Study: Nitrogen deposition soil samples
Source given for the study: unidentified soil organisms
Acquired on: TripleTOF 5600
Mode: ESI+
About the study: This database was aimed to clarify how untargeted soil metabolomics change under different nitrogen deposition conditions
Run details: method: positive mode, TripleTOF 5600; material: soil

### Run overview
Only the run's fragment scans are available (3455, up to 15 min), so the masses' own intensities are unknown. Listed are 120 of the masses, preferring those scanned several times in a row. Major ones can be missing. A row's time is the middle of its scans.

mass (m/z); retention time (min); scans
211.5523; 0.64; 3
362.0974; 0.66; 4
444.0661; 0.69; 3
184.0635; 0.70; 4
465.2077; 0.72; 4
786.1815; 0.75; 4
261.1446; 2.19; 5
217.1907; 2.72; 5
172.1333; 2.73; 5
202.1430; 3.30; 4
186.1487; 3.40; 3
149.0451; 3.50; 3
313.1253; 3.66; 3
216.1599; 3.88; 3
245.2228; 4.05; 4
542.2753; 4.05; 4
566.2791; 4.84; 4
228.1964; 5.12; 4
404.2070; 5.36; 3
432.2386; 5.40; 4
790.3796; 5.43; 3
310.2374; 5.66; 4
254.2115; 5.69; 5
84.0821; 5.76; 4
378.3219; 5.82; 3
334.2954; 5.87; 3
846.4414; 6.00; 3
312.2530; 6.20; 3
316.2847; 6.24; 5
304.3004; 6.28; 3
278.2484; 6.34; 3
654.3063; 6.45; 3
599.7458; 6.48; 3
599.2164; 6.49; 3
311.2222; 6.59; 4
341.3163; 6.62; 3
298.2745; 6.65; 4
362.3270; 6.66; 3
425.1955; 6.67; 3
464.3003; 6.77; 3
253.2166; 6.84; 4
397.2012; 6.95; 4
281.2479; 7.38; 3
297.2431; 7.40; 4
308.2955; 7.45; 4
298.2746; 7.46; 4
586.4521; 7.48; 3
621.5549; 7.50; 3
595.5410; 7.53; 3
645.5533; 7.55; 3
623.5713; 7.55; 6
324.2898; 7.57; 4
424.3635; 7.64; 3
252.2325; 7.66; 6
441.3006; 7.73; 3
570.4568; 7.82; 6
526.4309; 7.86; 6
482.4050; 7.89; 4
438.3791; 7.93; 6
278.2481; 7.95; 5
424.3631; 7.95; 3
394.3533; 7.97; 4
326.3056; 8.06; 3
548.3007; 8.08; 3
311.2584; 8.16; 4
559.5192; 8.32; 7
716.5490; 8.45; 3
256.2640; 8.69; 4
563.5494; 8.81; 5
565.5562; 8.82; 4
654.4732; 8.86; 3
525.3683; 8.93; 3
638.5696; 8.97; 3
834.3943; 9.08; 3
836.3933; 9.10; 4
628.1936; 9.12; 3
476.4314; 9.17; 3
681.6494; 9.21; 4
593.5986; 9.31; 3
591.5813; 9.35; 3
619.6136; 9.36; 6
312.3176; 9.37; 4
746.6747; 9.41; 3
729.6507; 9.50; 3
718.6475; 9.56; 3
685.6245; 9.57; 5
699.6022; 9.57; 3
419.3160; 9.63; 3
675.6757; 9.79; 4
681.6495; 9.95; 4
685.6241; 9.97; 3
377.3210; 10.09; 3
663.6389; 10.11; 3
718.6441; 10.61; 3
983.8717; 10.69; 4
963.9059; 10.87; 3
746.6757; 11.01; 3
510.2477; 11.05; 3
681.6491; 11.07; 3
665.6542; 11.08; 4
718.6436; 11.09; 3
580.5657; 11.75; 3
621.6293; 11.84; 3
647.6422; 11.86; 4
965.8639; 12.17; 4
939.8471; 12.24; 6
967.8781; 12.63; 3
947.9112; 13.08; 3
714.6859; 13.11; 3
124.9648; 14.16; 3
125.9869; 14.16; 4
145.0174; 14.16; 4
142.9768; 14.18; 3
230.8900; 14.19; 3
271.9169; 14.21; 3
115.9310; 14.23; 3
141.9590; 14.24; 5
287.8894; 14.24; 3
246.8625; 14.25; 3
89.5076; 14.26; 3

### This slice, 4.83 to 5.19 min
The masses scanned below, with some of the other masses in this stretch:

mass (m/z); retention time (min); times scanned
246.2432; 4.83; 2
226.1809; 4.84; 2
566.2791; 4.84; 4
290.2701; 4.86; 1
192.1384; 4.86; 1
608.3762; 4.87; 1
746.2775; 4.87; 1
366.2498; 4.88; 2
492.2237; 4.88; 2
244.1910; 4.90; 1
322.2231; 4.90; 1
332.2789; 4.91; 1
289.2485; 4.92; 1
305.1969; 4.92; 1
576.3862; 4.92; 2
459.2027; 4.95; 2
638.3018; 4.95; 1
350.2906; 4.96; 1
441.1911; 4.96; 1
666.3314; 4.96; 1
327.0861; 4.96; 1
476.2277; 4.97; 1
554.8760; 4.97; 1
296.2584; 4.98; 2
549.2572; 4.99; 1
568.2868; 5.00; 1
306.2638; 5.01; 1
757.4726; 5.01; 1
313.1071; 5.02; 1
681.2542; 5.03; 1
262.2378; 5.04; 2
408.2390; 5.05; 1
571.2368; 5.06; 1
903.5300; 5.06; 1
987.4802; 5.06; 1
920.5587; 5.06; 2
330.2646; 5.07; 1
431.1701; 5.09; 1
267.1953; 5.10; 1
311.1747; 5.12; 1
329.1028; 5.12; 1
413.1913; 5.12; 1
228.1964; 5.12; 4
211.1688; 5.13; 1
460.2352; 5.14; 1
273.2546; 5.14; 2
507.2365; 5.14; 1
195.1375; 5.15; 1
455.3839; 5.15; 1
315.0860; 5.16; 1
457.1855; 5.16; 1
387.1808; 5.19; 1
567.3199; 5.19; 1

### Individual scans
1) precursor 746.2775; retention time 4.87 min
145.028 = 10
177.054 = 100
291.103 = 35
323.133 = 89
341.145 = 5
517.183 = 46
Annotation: Ion C40H44NO13+, likely [M+NH4]+ of C40H40O13; structure open. (p = 0.98).
Structure candidates for C40H40O13 [M+NH4]+, most likely first:
  COc1cc(C=CC(=O)OCCC(O)c2cc(OC)c3c(c2)C(COC(=O)C=Cc2ccc(O)c(OC)c2)C(c2ccc(O)c(OC)c2)O3)ccc1O (in silico) (0.14)
  COc1cc(C=CC(=O)OCC=Cc2ccc(OC(COC(=O)C=Cc3ccc(O)c(OC)c3)C(O)c3ccc(O)c(OC)c3)c(OC)c2)ccc1O (in silico) (0.05)
  none of these (0.81)
Peak formulas, by exact mass:
  517.183 C30H29O8+
  341.145 C13H25O10+
  323.133 C13H23O9+
  291.103 C19H15O3+
  177.054 C10H9O3+
  145.028 C9H5O2+

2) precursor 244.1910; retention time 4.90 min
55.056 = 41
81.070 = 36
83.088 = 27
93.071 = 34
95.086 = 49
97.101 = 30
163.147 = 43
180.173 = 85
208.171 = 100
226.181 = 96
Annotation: Ion C13H26NO3+, likely [M+H]+ of C13H25NO3; structure open. (p = 0.94). Class: Fatty Acyls.
Structure candidates for C13H25NO3 [M+H]+, most likely first:
  13-amino-13-oxotridecanoic acid, NC(=O)CCCCCCCCCCCC(=O)O (in silico) (0.21)
  none of these (0.79)
Peak formulas, by exact mass:
  226.181 C13H24NO2+ loss of H2O
  208.171 C13H22NO+ loss of 2 H2O
  97.101 C7H13+
  95.086 C7H11+
  93.071 C7H9+
  81.070 C6H9+

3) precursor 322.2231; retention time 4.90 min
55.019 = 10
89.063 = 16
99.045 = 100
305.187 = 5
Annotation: Tentative composition C15H32NO6+. This ion alone may not settle the call. (p = 0.80).
Peak formulas, by exact mass:
  99.045 C5H7O2+
  55.019 C3H3O+

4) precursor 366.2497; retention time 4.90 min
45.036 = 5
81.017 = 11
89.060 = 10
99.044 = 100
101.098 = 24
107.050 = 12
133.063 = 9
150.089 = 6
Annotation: Tentatively C=CC(=O)OCCOCCOCCOCCOCCOCCCC (C17H32O7, [M+NH4]+). (p = 0.59). Class: Carboxylic acids and derivatives.
Structure candidates for C17H32O7 [M+NH4]+, most likely first:
  C=CC(=O)OCCOCCOCCOCCOCCOCCCC (0.59)
  none of these (0.41)
Peak formulas, by exact mass:
  107.050 C7H7O+
  99.044 C5H7O2+
  89.060 C4H9O2+

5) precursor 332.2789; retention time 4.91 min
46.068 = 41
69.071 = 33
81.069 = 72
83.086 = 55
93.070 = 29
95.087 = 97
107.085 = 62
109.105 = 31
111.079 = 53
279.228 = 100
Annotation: Composition C18H38NO4+; not identified further. A better scan would help confirm this. (p = 0.93).
Peak formulas, by exact mass:
  107.085 C8H11+
  95.087 C7H11+
  93.070 C7H9+
  83.086 C6H11+
  81.069 C6H9+
  69.071 C5H9+

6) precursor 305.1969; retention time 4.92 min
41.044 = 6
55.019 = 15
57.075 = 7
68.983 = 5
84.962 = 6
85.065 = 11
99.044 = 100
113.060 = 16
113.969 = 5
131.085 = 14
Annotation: Tentative composition C15H29O6+. (p = 0.82).
Peak formulas, by exact mass:
  131.085 C10H11+
  113.060 C6H9O2+
  99.044 C5H7O2+
  85.065 C5H9O+
  55.019 C3H3O+

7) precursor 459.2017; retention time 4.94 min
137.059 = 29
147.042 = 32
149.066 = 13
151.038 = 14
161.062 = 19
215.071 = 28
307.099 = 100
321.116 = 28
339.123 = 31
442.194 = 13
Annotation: Tentative composition C25H31O8+. This ion alone may not settle the call. Some main peaks are unassigned, so the spectrum may be mixed.

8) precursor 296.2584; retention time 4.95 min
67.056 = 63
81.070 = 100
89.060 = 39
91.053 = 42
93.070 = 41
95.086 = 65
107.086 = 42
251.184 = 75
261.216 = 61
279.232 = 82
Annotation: Composition C18H34NO2+; not identified further. (p = 0.97).
Peak formulas, by exact mass:
  279.232 C18H31O2+ loss of NH3
  107.086 C8H11+
  95.086 C7H11+
  93.070 C7H9+
  91.053 C7H7+
  81.070 C6H9+

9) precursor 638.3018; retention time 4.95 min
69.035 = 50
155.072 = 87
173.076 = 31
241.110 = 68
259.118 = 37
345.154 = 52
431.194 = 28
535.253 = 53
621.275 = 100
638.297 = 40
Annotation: Composition C28H48NO15+; not identified further. (p = 0.96). Class: Carboxylic acids and derivatives. A better scan would help confirm this.
Peak formulas, by exact mass:
  638.297 C28H48NO15+ (precursor)
  621.275 C28H45O15+ loss of NH3
  431.194 C20H31O10+
  345.154 C16H25O8+
  259.118 C12H19O6+
  155.072 C8H11O3+
  69.035 C4H5O+

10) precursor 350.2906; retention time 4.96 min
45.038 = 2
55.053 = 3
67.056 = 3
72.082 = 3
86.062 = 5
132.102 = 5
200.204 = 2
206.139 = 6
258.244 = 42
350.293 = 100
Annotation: Tentative composition C18H40NO5+. (p = 0.58).
Structure candidates for C18H40NO5 [M]+, most likely first:
  CCCCCCCCCC[N+](CCO)(CC(O)CO)CC(O)CO (in silico) (0.15)
  none of these (0.85)
Peak formulas, by exact mass:
  350.293 C18H40NO5+ (precursor)
  258.244 C15H32NO2+ loss of C3H8O3
  206.139 C9H20NO4+
  132.102 C6H14NO2+
  72.082 C4H10N+

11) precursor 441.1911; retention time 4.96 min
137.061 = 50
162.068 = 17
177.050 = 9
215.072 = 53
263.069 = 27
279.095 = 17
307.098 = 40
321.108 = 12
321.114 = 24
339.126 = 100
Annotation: Ion C25H29O7+, likely [M+H]+ of C25H28O7; structure open. (p = 0.80).
Structure candidates for C25H28O7 [M+H]+, most likely first:
  COc1cc(C2Oc3c(OC)cc(C=CC=O)cc3C2COC(=O)CC(C)C)ccc1O (0.44)
  CCCCOC(=O)COc1c(-c2ccc(OC)c(OC)c2)oc2cc(C)cc(C)c2c1=O (0.03)
  none of these (0.53)
Peak formulas, by exact mass:
  339.126 C20H19O5+
  321.114 C20H17O4+
  307.098 C19H15O4+
  263.069 C17H11O3+
  215.072 C13H11O3+
  137.061 C8H9O2+

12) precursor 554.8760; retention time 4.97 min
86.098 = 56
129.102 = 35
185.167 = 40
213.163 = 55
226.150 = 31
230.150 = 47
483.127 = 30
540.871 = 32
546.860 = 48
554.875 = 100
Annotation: Not annotated.

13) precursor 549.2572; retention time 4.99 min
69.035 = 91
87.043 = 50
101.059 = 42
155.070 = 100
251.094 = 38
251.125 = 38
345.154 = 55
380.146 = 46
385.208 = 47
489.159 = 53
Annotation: By mass alone: 87.043 C4H7O2+, 69.035 C4H5O+.

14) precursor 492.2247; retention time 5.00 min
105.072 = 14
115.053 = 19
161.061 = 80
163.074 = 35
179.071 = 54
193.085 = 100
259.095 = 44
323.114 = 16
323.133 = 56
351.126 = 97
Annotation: Ion C25H34NO9+, likely [M+NH4]+ of C25H30O9; structure open. (p = 0.95).
Structure candidates for C25H30O9 [M+NH4]+, most likely first:
  COCC=Cc1ccc(OC(COC(C)=O)C(OC(C)=O)c2ccc(O)c(OC)c2)c(OC)c1 (in silico) (0.09)
  COc1cc(C(OC)C(COC(C)=O)Oc2ccc(C=CCOC(C)=O)cc2OC)ccc1O (in silico) (0.08)
  none of these (0.83)
Peak formulas, by exact mass:
  323.133 C13H23O9+
  323.114 C16H19O7+
  259.095 C15H15O4+
  193.085 C11H13O3+
  179.071 C10H11O3+
  163.074 C10H11O2+
  161.061 C10H9O2+

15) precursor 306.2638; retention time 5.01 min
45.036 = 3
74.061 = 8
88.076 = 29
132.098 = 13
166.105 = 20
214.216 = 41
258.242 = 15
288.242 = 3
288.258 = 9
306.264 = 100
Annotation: Tentative composition C16H36NO4+. (p = 0.89).
Structure candidates for C16H35NO4 [M+H]+, most likely first:
  3-[decyl(2,3-dihydroxypropyl)amino]propane-1,2-diol, CCCCCCCCCCN(CC(O)CO)CC(O)CO (0.09)
  CCCCCCCCCC[N+]([O-])(CCO)CCOCCO (in silico) (0.06)
  none of these (0.85)
Peak formulas, by exact mass:
  306.264 C16H36NO4+ (precursor)
  258.242 C15H32NO2+ loss of CH4O2
  214.216 C13H28NO+ loss of C3H8O3
  88.076 C4H10NO+
  74.061 C3H8NO+

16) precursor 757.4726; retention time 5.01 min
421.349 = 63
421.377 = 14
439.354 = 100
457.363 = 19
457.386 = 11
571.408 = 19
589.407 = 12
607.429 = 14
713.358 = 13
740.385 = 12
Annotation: Tentative composition C40H69O13+. (p = 0.83).
Structure candidates for C40H68O13 [M+H]+, most likely first:
  CC(CCC(O)C(C)(C)O)C1C(O)CC2(C)C3CC(O)C4C(C)(C)C(OC5OCC(O)C(O)C5OC5OCC(O)C(O)C5O)CCC45CC35CCC12C (0.20)
  CC(CCC(O)C(C)(C)OC1OCC(O)C(O)C1O)C1C(O)CC2(C)C3C(O)CC4C(C)(C)C(OC5OCC(O)C(O)C5O)CCC45CC35CCC12C (0.15)
  CC(CCC(O)C(C)(C)O)C1C(O)CC2(C)C3CC(OC4OCC(O)C(O)C4O)C4C(C)(C)C(OC5OCC(O)C(O)C5O)CCC45CC35CCC12C (0.06)
  CC(CCC(O)C(C)(C)O)C1C(O)CC2(C)C3CCC4C(C)(CO)C(OC5OCC(O)C(O)C5OC5OCC(O)C(O)C5O)CCC45CC35CCC12C (0.04)
  none of these (0.55)
Peak formulas, by exact mass:
  589.407 C35H57O7+
  571.408 C28H59O11+
  457.386 C27H53O5+
  439.354 C30H47O2+

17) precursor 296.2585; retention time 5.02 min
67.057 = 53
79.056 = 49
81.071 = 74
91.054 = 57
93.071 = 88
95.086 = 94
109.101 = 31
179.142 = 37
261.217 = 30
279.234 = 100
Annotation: Composition C18H34NO2+; not identified further. (p = 0.99).
Peak formulas, by exact mass:
  279.234 C18H31O2+ loss of NH3
  109.101 C8H13+
  95.086 C7H11+
  93.071 C7H9+
  91.054 C7H7+
  81.071 C6H9+

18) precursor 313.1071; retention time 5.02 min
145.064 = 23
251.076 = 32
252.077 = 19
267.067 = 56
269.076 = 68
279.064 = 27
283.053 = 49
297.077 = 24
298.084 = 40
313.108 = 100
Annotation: Ion C18H17O5+, likely [M+H]+ of C18H16O5; structure open. (p = 0.90). Class: Flavonoids.
Structure candidates for C18H16O5 [M+H]+, most likely first:
  COc1cc(-c2cc(=O)c3ccccc3o2)cc(OC)c1OC (0.25)
  7,3',4'-Trimethoxyisoflavone, COc1ccc2c(=O)c(-c3ccc(OC)c(OC)c3)coc2c1 (0.09)
  none of these (0.66)
Peak formulas, by exact mass:
  313.108 C18H17O5+ (precursor)
  297.077 C17H13O5+ loss of CH4
  279.064 C17H11O4+
  267.067 C16H11O4+ loss of C2H6O
  145.064 C10H9O+

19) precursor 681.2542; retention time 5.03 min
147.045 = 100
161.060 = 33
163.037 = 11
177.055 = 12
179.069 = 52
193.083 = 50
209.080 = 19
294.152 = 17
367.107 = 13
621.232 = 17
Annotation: Precursor loses C2H4O2 to 621.232.

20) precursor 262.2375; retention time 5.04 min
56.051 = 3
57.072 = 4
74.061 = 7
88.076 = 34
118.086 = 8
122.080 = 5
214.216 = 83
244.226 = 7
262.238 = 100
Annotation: [M+H]+ of C14H31NO3; a weak lead is N,N-bis(2-hydroxyethyl)decan-1-amine oxide, CCCCCCCCCC[N+]([O-])(CCO)CCO or something close to it. (p = 0.63).
Peak formulas, by exact mass:
  262.238 C14H32NO3+ (precursor)
  244.226 C14H30NO2+ loss of H2O
  214.216 C13H28NO+ loss of CH4O2
  122.080 C4H12NO3+
  118.086 C5H12NO2+
  88.076 C4H10NO+
  74.061 C3H8NO+

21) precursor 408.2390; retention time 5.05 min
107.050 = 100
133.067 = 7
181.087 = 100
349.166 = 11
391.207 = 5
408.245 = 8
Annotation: Tentative composition C22H34NO6+. (p = 0.85).
Peak formulas, by exact mass:
  349.166 C19H25O6+ loss of C3H9N
  181.087 C10H13O3+
  107.050 C7H7O+

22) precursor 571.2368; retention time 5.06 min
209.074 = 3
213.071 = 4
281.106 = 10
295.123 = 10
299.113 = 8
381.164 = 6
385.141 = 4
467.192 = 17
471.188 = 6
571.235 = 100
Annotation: Ion C25H40NaO13+, likely [M+Na]+ of C25H40O13; structure open. (p = 0.92). Class: Carboxylic acids and derivatives. A better scan would help confirm this.
Structure candidates for C25H40O13 [M+Na]+, most likely first:
  COC(=O)CC(C)OC(=O)CC(C)OC(=O)CC(C)OC(=O)CC(C)OC(=O)CC(C)OC(=O)CC(C)O (in silico) (0.16)
  CCC(O)C(=O)OC(CC)C(=O)OC(CC)C(=O)OC(CC)C(=O)OC(CC)C(=O)OC(CC)C(=O)OC (0.03)
  none of these (0.81)
Peak formulas, by exact mass:
  571.235 C25H40NaO13+ (precursor)
  213.071 C17H9+

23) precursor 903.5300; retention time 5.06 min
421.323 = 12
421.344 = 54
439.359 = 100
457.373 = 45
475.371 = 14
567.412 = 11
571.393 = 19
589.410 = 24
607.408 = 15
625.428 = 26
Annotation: Ion C46H79O17+, likely [M+H]+ of C46H78O17; structure open. (p = 0.97). Class: Steroids and steroid derivatives.
Peak formulas, by exact mass:
  625.428 C35H61O9+
  607.408 C31H59O11+
  589.410 C35H57O7+
  567.412 C29H59O10+
  457.373 C30H49O3+
  439.359 C30H47O2+
  421.344 C30H45O+

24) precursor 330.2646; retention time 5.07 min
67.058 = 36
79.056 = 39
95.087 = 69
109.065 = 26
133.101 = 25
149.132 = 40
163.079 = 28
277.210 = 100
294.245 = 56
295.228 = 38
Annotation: Composition C18H36NO4+; not identified further. (p = 0.98).
Peak formulas, by exact mass:
  295.228 C18H31O3+ loss of H2O + NH3
  294.245 C18H32NO2+ loss of 2 H2O
  149.132 C11H17+
  133.101 C10H13+
  109.065 C7H9O+
  95.087 C7H11+

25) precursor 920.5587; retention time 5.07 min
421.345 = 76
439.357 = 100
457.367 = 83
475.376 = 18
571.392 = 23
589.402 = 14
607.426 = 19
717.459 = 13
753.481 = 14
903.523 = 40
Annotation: Elutes with scan 23, and together they fit one molecule, C46H78O17, as [M+H]+ there and [M+NH4]+ here. The ion is then C46H82NO17+.
Peak formulas, by exact mass:
  753.481 C41H69O12+
  717.459 C34H69O15+
  607.426 C35H59O8+
  475.376 C30H51O4+
  457.367 C30H49O3+
  439.357 C30H47O2+
  421.345 C30H45O+

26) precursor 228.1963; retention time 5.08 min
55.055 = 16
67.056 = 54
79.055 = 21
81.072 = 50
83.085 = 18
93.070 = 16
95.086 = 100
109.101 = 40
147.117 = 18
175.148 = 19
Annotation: Composition C13H26NO2+; not identified further. (p = 1.00).
Peak formulas, by exact mass:
  175.148 C13H19+ loss of 2 H2O + NH3
  147.117 C11H15+
  109.101 C8H13+
  95.086 C7H11+
  93.070 C7H9+
  83.085 C6H11+
  79.055 C6H7+
  55.055 C4H7+

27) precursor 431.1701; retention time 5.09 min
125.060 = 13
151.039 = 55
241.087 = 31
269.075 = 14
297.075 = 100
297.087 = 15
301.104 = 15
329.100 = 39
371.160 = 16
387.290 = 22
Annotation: Ion C23H27O8+, likely [M+H]+ of C23H26O8; structure open. A better scan would help confirm this. (p = 0.86).
Structure candidates for C23H26O8 [M+H]+, most likely first:
  COc1cc(C(=O)C(COC(=O)CC(C)C)c2cc(C=O)cc(OC)c2O)ccc1O (0.06)
  Tenellic acid C, COc1c(C(CC(C)C)OC(C)=O)ccc(Oc2c(O)cc(C)cc2C=O)c1C(=O)O (0.05)
  none of these (0.89)
Peak formulas, by exact mass:
  329.100 C18H17O6+
  297.075 C17H13O5+
  241.087 C15H13O3+
  151.039 C8H7O3+
  125.060 C7H9O2+

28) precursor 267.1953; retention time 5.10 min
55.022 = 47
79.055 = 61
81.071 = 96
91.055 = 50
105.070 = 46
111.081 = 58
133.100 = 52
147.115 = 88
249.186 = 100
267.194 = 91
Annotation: Ion C16H27O3+, likely [M+H]+ of C16H26O3; structure open. (p = 0.91).
Peak formulas, by exact mass:
  267.194 C16H27O3+ (precursor)
  249.186 C16H25O2+ loss of H2O
  133.100 C10H13+
  111.081 C7H11O+
  105.070 C8H9+
  91.055 C7H7+
  81.071 C6H9+
  79.055 C6H7+

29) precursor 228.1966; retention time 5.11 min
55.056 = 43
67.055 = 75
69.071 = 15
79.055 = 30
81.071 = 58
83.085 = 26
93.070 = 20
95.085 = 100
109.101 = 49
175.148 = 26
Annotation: Composition C13H26NO2+; not identified further. (p = 1.00).
Peak formulas, by exact mass:
  175.148 C13H19+ loss of 2 H2O + NH3
  109.101 C8H13+
  95.085 C7H11+
  93.070 C7H9+
  83.085 C6H11+
  81.071 C6H9+
  79.055 C6H7+
  69.071 C5H9+
  67.055 C5H7+

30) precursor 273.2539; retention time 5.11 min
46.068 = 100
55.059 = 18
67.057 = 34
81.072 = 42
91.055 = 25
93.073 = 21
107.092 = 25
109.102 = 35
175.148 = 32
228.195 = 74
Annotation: Precursor loses C2H7N to 228.195. By mass alone: 109.102 C8H13+.

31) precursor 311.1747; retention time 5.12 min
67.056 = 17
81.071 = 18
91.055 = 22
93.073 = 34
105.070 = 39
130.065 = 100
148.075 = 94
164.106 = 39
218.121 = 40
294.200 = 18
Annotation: Ion C19H23N2O2+, likely [M+H]+ of C19H22N2O2; structure open. (p = 0.83).
Peak formulas, by exact mass:
  148.075 C9H10NO+
  130.065 C9H8N+
  105.070 C8H9+
  91.055 C7H7+
  81.071 C6H9+

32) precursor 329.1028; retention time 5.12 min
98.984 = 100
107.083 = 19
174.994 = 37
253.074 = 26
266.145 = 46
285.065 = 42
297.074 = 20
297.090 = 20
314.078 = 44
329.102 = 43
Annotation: Unassigned.

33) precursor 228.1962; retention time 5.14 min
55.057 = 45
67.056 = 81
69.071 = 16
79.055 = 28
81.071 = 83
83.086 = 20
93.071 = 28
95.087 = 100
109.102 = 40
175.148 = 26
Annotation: Composition C13H26NO2+; not identified further. (p = 1.00).
Peak formulas, by exact mass:
  175.148 C13H19+ loss of 2 H2O + NH3
  109.102 C8H13+
  95.087 C7H11+
  93.071 C7H9+
  83.086 C6H11+
  81.071 C6H9+
  79.055 C6H7+
  69.071 C5H9+
  67.056 C5H7+

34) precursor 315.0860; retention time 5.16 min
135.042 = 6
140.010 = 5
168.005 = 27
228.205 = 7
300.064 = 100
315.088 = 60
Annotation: Level 2: Pectolinarigenin | C17H14O6 | [M+H]+ | c1(-c2cc(=O)c3c(O)c(OC)c(O)cc3o2)ccc(OC)cc1. Compound class: Phenylpropanoids and polyketides > Flavonoids.

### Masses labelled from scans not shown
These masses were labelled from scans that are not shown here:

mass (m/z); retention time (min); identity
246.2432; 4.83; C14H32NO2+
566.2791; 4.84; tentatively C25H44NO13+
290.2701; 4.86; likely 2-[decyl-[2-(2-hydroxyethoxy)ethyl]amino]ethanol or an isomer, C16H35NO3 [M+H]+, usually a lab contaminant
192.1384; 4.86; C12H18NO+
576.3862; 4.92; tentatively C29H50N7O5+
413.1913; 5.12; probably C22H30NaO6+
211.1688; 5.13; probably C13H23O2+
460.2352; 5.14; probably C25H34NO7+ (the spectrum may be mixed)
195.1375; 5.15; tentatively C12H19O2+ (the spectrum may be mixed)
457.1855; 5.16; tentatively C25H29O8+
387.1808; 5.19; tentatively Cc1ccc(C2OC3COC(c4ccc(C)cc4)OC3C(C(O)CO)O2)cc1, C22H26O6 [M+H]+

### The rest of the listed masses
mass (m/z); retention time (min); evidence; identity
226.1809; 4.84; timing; probably [M+H-H2O]+ of the molecule that gives 244.1910 (C13H25NO3)
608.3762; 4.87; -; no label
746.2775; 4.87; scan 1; probably C40H40O13 [M+NH4]+
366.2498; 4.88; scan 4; tentatively C=CC(=O)OCCOCCOCCOCCOCCOCCCC, C17H32O7 [M+NH4]+, usually a lab contaminant
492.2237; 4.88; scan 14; probably C25H30O9 [M+NH4]+
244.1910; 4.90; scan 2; probably C13H25NO3 [M+H]+
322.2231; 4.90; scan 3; tentatively C15H32NO6+
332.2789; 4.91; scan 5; probably C18H38NO4+
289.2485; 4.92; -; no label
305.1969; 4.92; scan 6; tentatively C15H29O6+
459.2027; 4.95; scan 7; tentatively C25H31O8+ (the spectrum may be mixed)
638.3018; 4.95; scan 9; probably C28H48NO15+
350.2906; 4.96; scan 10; tentatively C18H40NO5+
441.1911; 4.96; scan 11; probably C25H28O7 [M+H]+
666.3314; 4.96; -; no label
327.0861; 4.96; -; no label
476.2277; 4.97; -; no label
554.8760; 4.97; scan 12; no label
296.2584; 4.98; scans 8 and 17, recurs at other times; C18H34NO2+ (perhaps background, or a peak's tail)
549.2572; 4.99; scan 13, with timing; probably [M+H]+ of the molecule that gives 571.2368 (C25H40O13)
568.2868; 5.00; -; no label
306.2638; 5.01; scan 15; tentatively C16H36NO4+
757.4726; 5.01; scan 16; tentatively C40H69O13+
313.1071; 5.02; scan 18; probably C18H16O5 [M+H]+
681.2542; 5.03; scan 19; no label
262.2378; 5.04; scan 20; tentatively N,N-bis(2-hydroxyethyl)decan-1-amine oxide or an isomer, C14H31NO3 [M+H]+, usually a lab contaminant
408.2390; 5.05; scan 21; tentatively C22H34NO6+
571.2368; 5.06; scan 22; probably C25H40O13 [M+Na]+
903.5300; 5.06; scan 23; probably C46H78O17 [M+H]+
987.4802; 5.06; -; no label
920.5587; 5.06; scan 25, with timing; probably [M+NH4]+ of the molecule that gives 903.5300 (C46H78O17)
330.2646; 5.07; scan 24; C18H36NO4+
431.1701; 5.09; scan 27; probably C23H26O8 [M+H]+
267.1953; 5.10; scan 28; probably C16H26O3 [M+H]+
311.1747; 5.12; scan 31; probably C19H22N2O2 [M+H]+
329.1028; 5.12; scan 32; no label
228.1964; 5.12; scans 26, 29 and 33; C13H26NO2+
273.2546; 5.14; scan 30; no label
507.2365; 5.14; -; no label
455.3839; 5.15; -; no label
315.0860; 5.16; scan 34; putatively Pectolinarigenin, C17H14O6 [M+H]+
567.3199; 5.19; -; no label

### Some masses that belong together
- At 4.90 min, 2 masses probably come from one molecule, C13H25NO3: 244.1910 [M+H]+ and 226.1809 [M+H-H2O]+.
- At 5.06 min, 2 masses probably come from one molecule, C25H40O13: 571.2368 [M+Na]+ and 549.2572 [M+H]+.
- At 5.06 min, 2 masses probably come from one molecule, C46H78O17: 903.5300 [M+H]+ and 920.5587 [M+NH4]+.